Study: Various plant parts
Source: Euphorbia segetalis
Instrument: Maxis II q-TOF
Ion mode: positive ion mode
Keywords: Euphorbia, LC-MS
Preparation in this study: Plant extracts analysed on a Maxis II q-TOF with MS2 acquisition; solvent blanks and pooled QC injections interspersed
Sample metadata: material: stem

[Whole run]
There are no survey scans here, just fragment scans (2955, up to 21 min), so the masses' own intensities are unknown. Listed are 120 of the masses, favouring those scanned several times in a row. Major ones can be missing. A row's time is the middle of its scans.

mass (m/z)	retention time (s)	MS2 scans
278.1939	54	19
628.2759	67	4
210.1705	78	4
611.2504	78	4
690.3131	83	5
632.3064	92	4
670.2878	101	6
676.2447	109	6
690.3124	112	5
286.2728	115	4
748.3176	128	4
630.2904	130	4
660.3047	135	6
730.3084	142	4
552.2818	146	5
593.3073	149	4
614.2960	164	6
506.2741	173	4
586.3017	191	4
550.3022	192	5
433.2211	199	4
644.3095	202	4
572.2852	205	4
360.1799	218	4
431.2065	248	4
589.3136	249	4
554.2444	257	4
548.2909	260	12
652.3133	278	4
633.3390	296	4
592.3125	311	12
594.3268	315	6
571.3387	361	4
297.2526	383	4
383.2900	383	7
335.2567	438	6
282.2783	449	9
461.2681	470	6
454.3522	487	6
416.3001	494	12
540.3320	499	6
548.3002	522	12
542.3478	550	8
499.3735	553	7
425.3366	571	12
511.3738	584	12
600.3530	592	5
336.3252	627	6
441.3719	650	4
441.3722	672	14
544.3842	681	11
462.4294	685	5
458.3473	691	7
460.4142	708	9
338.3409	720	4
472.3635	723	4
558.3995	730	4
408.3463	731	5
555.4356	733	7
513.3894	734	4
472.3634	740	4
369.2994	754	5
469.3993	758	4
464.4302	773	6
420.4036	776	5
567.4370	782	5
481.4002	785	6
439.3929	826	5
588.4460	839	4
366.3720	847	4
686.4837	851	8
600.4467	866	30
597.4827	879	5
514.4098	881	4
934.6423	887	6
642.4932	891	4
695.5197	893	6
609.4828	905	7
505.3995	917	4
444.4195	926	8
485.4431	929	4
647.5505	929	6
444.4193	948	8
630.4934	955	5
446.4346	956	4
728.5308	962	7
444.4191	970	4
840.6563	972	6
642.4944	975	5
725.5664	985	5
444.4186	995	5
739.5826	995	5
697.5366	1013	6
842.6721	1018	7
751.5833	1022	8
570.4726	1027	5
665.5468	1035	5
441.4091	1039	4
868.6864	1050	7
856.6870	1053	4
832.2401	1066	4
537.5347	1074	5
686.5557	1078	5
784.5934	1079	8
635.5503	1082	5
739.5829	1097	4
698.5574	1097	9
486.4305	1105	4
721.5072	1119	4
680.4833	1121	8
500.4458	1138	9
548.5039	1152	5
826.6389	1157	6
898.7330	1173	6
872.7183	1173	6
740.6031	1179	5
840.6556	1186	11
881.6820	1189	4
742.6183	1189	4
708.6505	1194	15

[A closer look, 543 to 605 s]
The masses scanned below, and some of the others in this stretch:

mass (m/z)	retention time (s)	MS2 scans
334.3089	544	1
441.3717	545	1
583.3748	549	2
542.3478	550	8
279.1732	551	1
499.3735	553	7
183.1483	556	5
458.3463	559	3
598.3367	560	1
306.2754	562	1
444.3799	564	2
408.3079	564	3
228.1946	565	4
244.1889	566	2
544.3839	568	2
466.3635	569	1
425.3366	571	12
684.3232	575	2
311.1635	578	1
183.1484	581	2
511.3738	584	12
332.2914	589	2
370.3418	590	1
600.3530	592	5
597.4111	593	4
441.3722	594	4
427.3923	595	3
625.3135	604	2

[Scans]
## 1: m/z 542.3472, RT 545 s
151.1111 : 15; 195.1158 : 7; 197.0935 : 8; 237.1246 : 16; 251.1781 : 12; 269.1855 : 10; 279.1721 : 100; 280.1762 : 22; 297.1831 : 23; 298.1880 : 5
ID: Ion C32H48NO6+, likely [M+NH4]+ of C32H44O6; structure open.
Peak assignments: 151.1111 = C10H15O+ | 195.1158 = C15H15+ | 197.0935 = C14H13O+ | 237.1246 = C17H17O+ | 251.1781 = C19H23+ | 279.1721 = C20H23O+ | 297.1831 = C20H25O2+

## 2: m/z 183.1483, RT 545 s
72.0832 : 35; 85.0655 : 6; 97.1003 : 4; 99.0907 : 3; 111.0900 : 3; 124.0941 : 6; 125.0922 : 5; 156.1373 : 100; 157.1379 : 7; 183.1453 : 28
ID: Ion C10H19N2O+, likely [M+H]+ of C10H18N2O; structure open.
Peak assignments: 85.0655 = C5H9O+ (C5H10N2 lost) | 97.1003 = C7H13+ (C3H6N2O lost) | 156.1373 = C9H18NO+ (HCN lost)
Possible structures (probability): N-(1-cyano-2-methylpropyl)-3-methylbutanamide, CC(C)CC(=O)NC(C#N)C(C)C as [M+H]+ (0.08) | Valrocemide, CCCC(CCC)C(=O)NCC(N)=O as [M+H-H2O]+ (0.04) | N-(1-cyano-2-methylpropyl)-2,2-dimethylpropanamide, CC(C)C(C#N)NC(=O)C(C)(C)C as [M+H]+ (0.04) | not listed (0.84)

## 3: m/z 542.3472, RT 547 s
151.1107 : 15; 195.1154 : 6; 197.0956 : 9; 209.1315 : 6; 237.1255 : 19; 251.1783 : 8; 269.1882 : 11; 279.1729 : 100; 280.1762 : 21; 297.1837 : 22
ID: Ion C32H48NO6+, likely [M+NH4]+ of C32H44O6; structure open.
Peak assignments: 151.1107 = C10H15O+ | 195.1154 = C15H15+ | 197.0956 = C14H13O+ | 209.1315 = C16H17+ | 237.1255 = C17H17O+ | 251.1783 = C19H23+ | 269.1882 = C19H25O+ | 279.1729 = C20H23O+ | 297.1837 = C20H25O2+

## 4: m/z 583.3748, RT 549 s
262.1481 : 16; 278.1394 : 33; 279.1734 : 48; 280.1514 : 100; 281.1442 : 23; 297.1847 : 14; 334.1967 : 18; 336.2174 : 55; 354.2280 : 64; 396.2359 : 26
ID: The ion is C34H51N2O6+. This ion alone may not settle the call.
Peak assignments: 278.1394 = C15H20NO4+ | 279.1734 = C20H23O+ | 280.1514 = C15H22NO4+ | 297.1847 = C20H25O2+ | 334.1967 = C19H28NO4+ | 336.2174 = C19H30NO4+ | 354.2280 = C19H32NO5+ | 396.2359 = C21H34NO6+

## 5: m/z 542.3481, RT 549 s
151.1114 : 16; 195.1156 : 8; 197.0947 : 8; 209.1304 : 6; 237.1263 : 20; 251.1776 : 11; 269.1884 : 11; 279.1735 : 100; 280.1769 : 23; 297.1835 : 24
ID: Ion C32H48NO6+, likely [M+NH4]+ of C32H44O6; structure open.
Peak assignments: 151.1114 = C10H15O+ | 195.1156 = C15H15+ | 197.0947 = C14H13O+ | 209.1304 = C16H17+ | 237.1263 = C17H17O+ | 251.1776 = C19H23+ | 269.1884 = C19H25O+ | 279.1735 = C20H23O+ | 297.1835 = C20H25O2+

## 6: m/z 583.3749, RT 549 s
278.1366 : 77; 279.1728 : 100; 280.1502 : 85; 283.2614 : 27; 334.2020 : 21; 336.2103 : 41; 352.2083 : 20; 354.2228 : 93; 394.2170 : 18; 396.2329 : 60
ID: The ion is C34H51N2O6+. This ion alone may not settle the call.
Peak assignments: 278.1366 = C15H20NO4+ | 283.2614 = C18H35O2+ | 334.2020 = C19H28NO4+ | 352.2083 = C19H30NO5+ | 354.2228 = C19H32NO5+ | 396.2329 = C21H34NO6+

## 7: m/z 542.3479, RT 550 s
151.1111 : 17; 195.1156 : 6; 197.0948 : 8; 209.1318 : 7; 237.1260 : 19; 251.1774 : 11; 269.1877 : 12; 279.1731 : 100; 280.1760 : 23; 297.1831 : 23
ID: Ion C32H48NO6+, likely [M+NH4]+ of C32H44O6; structure open.
Peak assignments: 151.1111 = C10H15O+ | 195.1156 = C15H15+ | 197.0948 = C14H13O+ | 209.1318 = C16H17+ | 237.1260 = C17H17O+ | 251.1774 = C19H23+ | 269.1877 = C19H25O+ | 279.1731 = C20H23O+ | 297.1831 = C20H25O2+

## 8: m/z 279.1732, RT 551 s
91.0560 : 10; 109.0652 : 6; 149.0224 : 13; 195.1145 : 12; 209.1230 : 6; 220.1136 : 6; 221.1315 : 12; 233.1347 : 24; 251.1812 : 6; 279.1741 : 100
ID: No confident formula. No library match.

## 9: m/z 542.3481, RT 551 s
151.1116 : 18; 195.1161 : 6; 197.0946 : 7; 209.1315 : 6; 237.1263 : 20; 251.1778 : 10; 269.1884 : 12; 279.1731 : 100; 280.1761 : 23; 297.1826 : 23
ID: Ion C32H48NO6+, likely [M+NH4]+ of C32H44O6; structure open. Likely class: Prenol lipids.
Peak assignments: 151.1116 = C10H15O+ | 195.1161 = C15H15+ | 197.0946 = C14H13O+ | 209.1315 = C16H17+ | 237.1263 = C17H17O+ | 251.1778 = C19H23+ | 269.1884 = C19H25O+ | 279.1731 = C20H23O+ | 297.1826 = C20H25O2+

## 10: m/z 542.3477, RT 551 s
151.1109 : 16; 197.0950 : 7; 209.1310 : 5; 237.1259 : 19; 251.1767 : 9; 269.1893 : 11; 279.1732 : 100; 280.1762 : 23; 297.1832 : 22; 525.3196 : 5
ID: Ion C32H48NO6+, likely [M+NH4]+ of C32H44O6; structure open.
Peak assignments: 151.1109 = C10H15O+ | 197.0950 = C14H13O+ | 209.1310 = C16H17+ | 237.1259 = C17H17O+ | 251.1767 = C19H23+ | 269.1893 = C19H25O+ | 279.1732 = C20H23O+ | 297.1832 = C20H25O2+ | 525.3196 = C32H45O6+ (NH3 lost)

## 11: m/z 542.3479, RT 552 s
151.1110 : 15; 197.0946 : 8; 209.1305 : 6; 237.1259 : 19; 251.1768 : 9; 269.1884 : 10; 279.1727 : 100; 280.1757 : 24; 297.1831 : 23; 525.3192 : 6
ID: Ion C32H48NO6+, likely [M+NH4]+ of C32H44O6; structure open.
Peak assignments: 151.1110 = C10H15O+ | 197.0946 = C14H13O+ | 209.1305 = C16H17+ | 237.1259 = C17H17O+ | 251.1768 = C19H23+ | 269.1884 = C19H25O+ | 279.1727 = C20H23O+ | 297.1831 = C20H25O2+ | 525.3192 = C32H45O6+ (NH3 lost)

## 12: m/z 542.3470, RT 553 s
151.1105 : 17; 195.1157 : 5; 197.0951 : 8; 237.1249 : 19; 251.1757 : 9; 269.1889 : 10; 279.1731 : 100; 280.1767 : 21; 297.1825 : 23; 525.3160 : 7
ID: Ion C32H48NO6+, likely [M+NH4]+ of C32H44O6; structure open. Likely class: Prenol lipids.
Peak assignments: 151.1105 = C10H15O+ | 195.1157 = C15H15+ | 197.0951 = C14H13O+ | 237.1249 = C17H17O+ | 269.1889 = C19H25O+ | 279.1731 = C20H23O+ | 297.1825 = C20H25O2+ | 525.3160 = C32H45O6+ (NH3 lost)

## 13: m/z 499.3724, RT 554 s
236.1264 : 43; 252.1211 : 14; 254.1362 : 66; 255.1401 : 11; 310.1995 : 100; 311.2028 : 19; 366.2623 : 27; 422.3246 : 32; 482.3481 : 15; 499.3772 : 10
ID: Tentative composition C30H52NaO4+. This ion alone may not settle the call. Much of the strong signal is not assigned to this ion.

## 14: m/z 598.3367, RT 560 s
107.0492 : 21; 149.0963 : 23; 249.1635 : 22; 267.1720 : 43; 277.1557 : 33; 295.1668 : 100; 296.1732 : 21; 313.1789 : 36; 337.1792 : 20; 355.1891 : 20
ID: Tentative composition C34H48NO8+.
Peak assignments: 107.0492 = C7H7O+ | 149.0963 = C10H13O+ | 249.1635 = C19H21+ | 267.1720 = C19H23O+ | 277.1557 = C20H21O+ | 295.1668 = C20H23O2+ | 296.1732 = C12H26NO7+ | 313.1789 = C20H25O3+ | 337.1792 = C22H25O3+ | 355.1891 = C22H27O4+

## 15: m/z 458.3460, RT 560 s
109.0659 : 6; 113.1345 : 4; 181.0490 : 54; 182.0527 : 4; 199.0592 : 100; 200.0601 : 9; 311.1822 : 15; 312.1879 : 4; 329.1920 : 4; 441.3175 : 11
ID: Neutral losses: NH3 to 441.3175. No confident formula. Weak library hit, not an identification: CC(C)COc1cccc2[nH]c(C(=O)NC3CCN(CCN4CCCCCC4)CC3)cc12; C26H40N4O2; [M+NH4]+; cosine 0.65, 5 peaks.

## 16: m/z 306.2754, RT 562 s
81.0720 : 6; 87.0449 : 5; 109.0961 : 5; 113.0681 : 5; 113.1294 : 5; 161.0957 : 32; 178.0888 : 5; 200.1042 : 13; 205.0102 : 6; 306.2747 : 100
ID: Low-mass fragments fit 87.0449 C4H7O2+. No confident formula. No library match.

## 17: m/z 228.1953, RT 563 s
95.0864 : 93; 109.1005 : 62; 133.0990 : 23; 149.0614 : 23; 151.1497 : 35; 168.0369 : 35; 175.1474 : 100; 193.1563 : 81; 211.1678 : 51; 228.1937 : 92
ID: The ion is C13H26NO2+.
Peak assignments: 95.0864 = C7H11+ | 109.1005 = C8H13+ | 151.1497 = C11H19+ (C2H7NO2 lost) | 175.1474 = C13H19+ (2 H2O + NH3 lost) | 193.1563 = C13H21O+ (H2O + NH3 lost) | 211.1678 = C13H23O2+ (NH3 lost) | 228.1937 = C13H26NO2+ (precursor)

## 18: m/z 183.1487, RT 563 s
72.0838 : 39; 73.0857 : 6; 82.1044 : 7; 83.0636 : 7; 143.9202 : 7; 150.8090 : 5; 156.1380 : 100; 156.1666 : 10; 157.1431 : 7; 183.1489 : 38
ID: Ion C10H19N2O+, likely [M+H]+ of C10H18N2O; structure open. A better scan would help confirm this.
Peak assignments: 156.1380 = C9H18NO+ (HCN lost) | 183.1489 = C10H19N2O+ (precursor)

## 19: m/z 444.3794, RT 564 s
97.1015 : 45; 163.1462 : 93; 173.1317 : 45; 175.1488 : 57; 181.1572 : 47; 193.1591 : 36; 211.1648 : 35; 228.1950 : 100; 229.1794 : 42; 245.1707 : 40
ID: C24H50N3O4+ fits the precursor's mass; [M+H]+ of C24H49N3O4. Structure not assigned.
Peak assignments: 97.1015 = C7H13+ | 163.1462 = C12H19+ | 173.1317 = C13H17+ | 175.1488 = C13H19+ | 181.1572 = C12H21O+ | 193.1591 = C13H21O+ | 228.1950 = C13H26NO2+ | 229.1794 = C13H25O3+

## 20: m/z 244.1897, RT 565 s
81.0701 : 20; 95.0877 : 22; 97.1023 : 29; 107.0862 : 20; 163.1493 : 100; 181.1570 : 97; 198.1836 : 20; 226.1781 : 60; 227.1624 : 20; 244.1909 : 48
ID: The ion is C13H26NO3+.
Peak assignments: 81.0701 = C6H9+ | 97.1023 = C7H13+ | 107.0862 = C8H11+ | 163.1493 = C12H19+ | 181.1570 = C12H21O+ (CH5NO2 lost) | 198.1836 = C12H24NO+ (CH2O2 lost) | 226.1781 = C13H24NO2+ (H2O lost) | 227.1624 = C13H23O3+ (NH3 lost) | 244.1909 = C13H26NO3+ (precursor)

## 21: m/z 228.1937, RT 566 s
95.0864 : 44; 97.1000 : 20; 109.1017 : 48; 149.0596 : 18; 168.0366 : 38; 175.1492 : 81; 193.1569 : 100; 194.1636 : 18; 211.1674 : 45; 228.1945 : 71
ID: Ion C13H26NO2+, likely [M+NH4]+ of C13H22O2; structure open.
Peak assignments: 95.0864 = C7H11+ | 97.1000 = C7H13+ | 109.1017 = C8H13+ | 175.1492 = C13H19+ (2 H2O + NH3 lost) | 193.1569 = C13H21O+ (H2O + NH3 lost) | 211.1674 = C13H23O2+ (NH3 lost) | 228.1945 = C13H26NO2+ (precursor)

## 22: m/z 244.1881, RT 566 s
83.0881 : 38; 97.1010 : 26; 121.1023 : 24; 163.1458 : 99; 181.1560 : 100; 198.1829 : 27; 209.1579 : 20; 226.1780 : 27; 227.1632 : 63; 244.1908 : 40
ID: The ion is C13H26NO3+. A better scan would help confirm this.

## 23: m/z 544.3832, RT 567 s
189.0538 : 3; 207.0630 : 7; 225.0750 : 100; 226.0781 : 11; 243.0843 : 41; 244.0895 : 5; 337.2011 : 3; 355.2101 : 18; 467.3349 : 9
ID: Ion C29H54NO8+, likely [M+NH4]+ of C29H50O8; structure open. Likely class: Carboxylic acids and derivatives.
Peak assignments: 207.0630 = C11H11O4+ | 225.0750 = C11H13O5+ | 243.0843 = C11H15O6+ | 355.2101 = C19H31O6+ | 467.3349 = C27H47O6+ (C2H7NO2 lost)

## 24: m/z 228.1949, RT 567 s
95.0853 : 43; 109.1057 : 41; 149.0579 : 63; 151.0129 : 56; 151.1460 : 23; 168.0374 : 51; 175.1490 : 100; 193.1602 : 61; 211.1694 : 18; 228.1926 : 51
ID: The ion is C13H26NO2+.
Peak assignments: 95.0853 = C7H11+ | 151.1460 = C11H19+ (C2H7NO2 lost) | 175.1490 = C13H19+ (2 H2O + NH3 lost) | 193.1602 = C13H21O+ (H2O + NH3 lost) | 211.1694 = C13H23O2+ (NH3 lost)

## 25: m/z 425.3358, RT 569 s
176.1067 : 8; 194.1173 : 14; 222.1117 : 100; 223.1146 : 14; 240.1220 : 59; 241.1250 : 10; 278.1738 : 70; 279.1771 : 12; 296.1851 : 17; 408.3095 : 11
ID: Tentative composition C29H45O2+. A better scan would help confirm this. Much of the strong signal is not assigned to this ion.

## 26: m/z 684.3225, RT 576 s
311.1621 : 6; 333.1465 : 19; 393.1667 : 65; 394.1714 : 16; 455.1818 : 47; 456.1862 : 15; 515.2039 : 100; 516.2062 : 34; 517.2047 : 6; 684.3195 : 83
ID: Formula candidates: C33H50NO14+ 0.18. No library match.

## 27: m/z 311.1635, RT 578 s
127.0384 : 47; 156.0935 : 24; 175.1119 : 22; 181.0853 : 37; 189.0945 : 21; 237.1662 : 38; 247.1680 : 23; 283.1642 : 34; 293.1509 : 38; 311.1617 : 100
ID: Tentative composition C20H23O3+.

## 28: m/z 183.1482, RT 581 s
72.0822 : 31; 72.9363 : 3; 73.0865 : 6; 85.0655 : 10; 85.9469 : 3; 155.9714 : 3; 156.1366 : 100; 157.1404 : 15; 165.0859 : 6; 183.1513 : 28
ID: Ion C10H19N2O+, likely [M+H]+ of C10H18N2O; structure open.
Peak assignments: 72.0822 = C4H10N+ | 85.0655 = C5H9O+ (C5H10N2 lost) | 156.1366 = C9H18NO+ (HCN lost)
Possible structures (probability): N-(1-cyano-2-methylpropyl)-3-methylbutanamide, CC(C)CC(=O)NC(C#N)C(C)C as [M+H]+ (0.08) | Valrocemide, CCCC(CCC)C(=O)NCC(N)=O as [M+H-H2O]+ (0.04) | N-(1-cyano-2-methylpropyl)-2,2-dimethylpropanamide, CC(C)C(C#N)NC(=O)C(C)(C)C as [M+H]+ (0.04) | not listed (0.84)

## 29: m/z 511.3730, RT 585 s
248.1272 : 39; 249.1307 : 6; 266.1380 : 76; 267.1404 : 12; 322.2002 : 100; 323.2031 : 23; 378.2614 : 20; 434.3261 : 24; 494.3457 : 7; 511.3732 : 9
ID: Tentative composition C28H51N2O6+.
Peak assignments: 248.1272 = C14H18NO3+ | 266.1380 = C14H20NO4+ | 322.2002 = C18H28NO4+ | 378.2614 = C22H36NO4+ | 434.3261 = C26H44NO4+ (C2H7NO2 lost) | 494.3457 = C28H48NO6+ (NH3 lost) | 511.3732 = C28H51N2O6+ (precursor)

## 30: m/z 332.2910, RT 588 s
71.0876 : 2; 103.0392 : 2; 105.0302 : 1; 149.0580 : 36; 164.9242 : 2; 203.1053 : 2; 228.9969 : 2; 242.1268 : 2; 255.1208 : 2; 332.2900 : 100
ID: The ion is C20H39NNaO+. This ion alone may not settle the call.

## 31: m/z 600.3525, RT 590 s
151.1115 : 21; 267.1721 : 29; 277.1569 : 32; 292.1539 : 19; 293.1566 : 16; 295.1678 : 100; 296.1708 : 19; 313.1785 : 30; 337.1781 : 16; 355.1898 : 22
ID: Ion C34H50NO8+, likely [M+NH4]+ of C34H46O8; structure open.
Peak assignments: 151.1115 = C10H15O+ | 267.1721 = C19H23O+ | 277.1569 = C20H21O+ | 292.1539 = C16H22NO4+ | 293.1566 = C13H25O7+ | 295.1678 = C20H23O2+ | 313.1785 = C20H25O3+ | 337.1781 = C22H25O3+ | 355.1898 = C22H27O4+

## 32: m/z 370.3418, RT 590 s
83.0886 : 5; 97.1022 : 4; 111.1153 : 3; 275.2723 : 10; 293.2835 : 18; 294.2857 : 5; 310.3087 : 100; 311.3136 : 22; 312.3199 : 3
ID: Formula candidates: C21H44N3O2+ 0.70. Top candidate: [M+H]+ of C21H43N3O2. Assuming C21H44N3O2+: assigned product ions: 310.3087 C20H40NO+, 293.2835 C20H37O+, 275.2723 C20H35+. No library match.

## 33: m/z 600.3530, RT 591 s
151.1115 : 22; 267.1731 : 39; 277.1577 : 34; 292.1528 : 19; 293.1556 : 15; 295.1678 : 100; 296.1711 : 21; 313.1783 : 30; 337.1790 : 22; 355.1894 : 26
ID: Ion C34H50NO8+, likely [M+NH4]+ of C34H46O8; structure open.
Peak assignments: 151.1115 = C10H15O+ | 267.1731 = C19H23O+ | 277.1577 = C20H21O+ | 292.1528 = C16H22NO4+ | 295.1678 = C20H23O2+ | 313.1783 = C20H25O3+ | 337.1790 = C22H25O3+ | 355.1894 = C22H27O4+

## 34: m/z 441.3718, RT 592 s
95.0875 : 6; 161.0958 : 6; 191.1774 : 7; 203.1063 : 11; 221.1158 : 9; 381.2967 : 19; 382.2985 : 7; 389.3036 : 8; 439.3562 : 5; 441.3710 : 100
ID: The ion is C30H49O2+.
Peak assignments: 161.0958 = C11H13O+ | 191.1774 = C14H23+ | 203.1063 = C13H15O2+ | 441.3710 = C30H49O2+ (precursor)

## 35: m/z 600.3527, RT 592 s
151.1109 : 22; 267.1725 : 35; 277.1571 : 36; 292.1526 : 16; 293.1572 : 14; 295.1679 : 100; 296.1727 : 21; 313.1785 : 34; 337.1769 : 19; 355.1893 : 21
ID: Ion C34H50NO8+, likely [M+NH4]+ of C34H46O8; structure open.
Peak assignments: 151.1109 = C10H15O+ | 267.1725 = C19H23O+ | 277.1571 = C20H21O+ | 292.1526 = C16H22NO4+ | 293.1572 = C13H25O7+ | 295.1679 = C20H23O2+ | 313.1785 = C20H25O3+ | 337.1769 = C22H25O3+ | 355.1893 = C22H27O4+

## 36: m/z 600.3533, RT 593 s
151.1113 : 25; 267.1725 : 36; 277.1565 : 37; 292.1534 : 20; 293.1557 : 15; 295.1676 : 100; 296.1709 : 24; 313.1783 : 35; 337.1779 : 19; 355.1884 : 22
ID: Ion C34H50NO8+, likely [M+NH4]+ of C34H46O8; structure open. Likely class: Prenol lipids.
Peak assignments: 151.1113 = C10H15O+ | 267.1725 = C19H23O+ | 277.1565 = C20H21O+ | 292.1534 = C16H22NO4+ | 295.1676 = C20H23O2+ | 313.1783 = C20H25O3+ | 337.1779 = C22H25O3+ | 355.1884 = C22H27O4+

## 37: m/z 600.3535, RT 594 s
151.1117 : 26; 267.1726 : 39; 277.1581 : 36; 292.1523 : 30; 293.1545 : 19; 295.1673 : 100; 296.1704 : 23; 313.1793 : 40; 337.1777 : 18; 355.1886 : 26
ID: The ion is C34H50NO8+.
Peak assignments: 151.1117 = C10H15O+ | 267.1726 = C19H23O+ | 277.1581 = C20H21O+ | 292.1523 = C16H22NO4+ | 293.1545 = C20H21O2+ | 295.1673 = C20H23O2+ | 313.1793 = C20H25O3+ | 337.1777 = C22H25O3+ | 355.1886 = C22H27O4+

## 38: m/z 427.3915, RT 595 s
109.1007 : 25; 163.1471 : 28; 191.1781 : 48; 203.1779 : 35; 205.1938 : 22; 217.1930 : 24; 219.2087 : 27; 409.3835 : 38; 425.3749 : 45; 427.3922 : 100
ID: The ion is C30H51O+. Likely class: Prenol lipids.
Peak assignments: 109.1007 = C8H13+ | 163.1471 = C12H19+ | 191.1781 = C14H23+ | 203.1779 = C15H23+ | 205.1938 = C15H25+ | 217.1930 = C16H25+ | 219.2087 = C16H27+ | 409.3835 = C30H49+ (H2O lost) | 427.3922 = C30H51O+ (precursor)

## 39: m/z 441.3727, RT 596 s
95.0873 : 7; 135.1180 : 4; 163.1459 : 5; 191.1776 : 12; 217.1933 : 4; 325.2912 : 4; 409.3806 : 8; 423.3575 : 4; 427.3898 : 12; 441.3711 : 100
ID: The ion is C30H49O2+.
Peak assignments: 95.0873 = C7H11+ | 135.1180 = C10H15+ | 163.1459 = C12H19+ | 191.1776 = C14H23+ | 217.1933 = C16H25+ | 325.2912 = C24H37+ | 423.3575 = C30H47O+ (H2O lost) | 441.3711 = C30H49O2+ (precursor)

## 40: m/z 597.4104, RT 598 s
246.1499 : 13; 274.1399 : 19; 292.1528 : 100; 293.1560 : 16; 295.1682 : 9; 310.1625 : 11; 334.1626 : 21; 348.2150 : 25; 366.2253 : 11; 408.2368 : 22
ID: Tentative composition C35H58NaO6+. This ion alone may not settle the call. Much of the strong signal is not assigned to this ion.

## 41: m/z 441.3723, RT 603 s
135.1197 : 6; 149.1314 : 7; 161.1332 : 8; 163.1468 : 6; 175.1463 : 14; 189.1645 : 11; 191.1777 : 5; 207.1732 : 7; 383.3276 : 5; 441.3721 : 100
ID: The ion is C30H49O2+.
Peak assignments: 149.1314 = C11H17+ | 161.1332 = C12H17+ | 163.1468 = C12H19+ | 175.1463 = C13H19+ | 189.1645 = C14H21+ | 191.1777 = C14H23+ | 207.1732 = C14H23O+ | 383.3276 = C27H43O+ (C3H6O lost) | 441.3721 = C30H49O2+ (precursor)

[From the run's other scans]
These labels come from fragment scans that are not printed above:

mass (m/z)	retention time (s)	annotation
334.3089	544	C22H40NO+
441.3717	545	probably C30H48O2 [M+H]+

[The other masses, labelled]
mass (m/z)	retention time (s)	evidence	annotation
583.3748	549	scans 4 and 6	probably C34H51N2O6+
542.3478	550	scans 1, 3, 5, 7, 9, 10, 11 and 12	probably C32H44O6 [M+NH4]+
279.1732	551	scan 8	unknown
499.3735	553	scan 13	tentatively C30H52NaO4+ (the spectrum may be mixed)
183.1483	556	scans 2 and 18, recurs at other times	probably C10H18N2O [M+H]+ (perhaps background, or a peak's tail)
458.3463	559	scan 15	unknown
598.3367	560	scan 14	tentatively C34H48NO8+
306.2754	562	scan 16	unknown
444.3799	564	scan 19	probably C24H49N3O4 [M+H]+
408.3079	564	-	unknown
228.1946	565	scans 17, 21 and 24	probably C13H22O2 [M+NH4]+
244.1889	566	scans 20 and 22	C13H26NO3+
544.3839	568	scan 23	probably C29H50O8 [M+NH4]+
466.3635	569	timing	probably [M+Na]+ of the molecule that gives 444.3799 (C24H49N3O4)
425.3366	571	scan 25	tentatively C29H45O2+ (the spectrum may be mixed)
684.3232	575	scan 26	unknown
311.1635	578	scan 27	tentatively C20H23O3+
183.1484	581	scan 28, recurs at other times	probably C10H18N2O [M+H]+ (perhaps background, or a peak's tail)
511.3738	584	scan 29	tentatively C28H51N2O6+
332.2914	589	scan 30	probably C20H39NNaO+
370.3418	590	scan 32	unknown
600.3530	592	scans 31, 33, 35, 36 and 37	probably C34H46O8 [M+NH4]+
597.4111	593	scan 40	tentatively C35H58NaO6+ (the spectrum may be mixed)
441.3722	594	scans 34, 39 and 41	C30H49O2+
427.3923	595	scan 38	C30H51O+
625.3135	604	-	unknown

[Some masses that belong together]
- At 564 s, 2 masses probably come from one molecule, C24H49N3O4: 444.3799 [M+H]+ and 466.3635 [M+Na]+.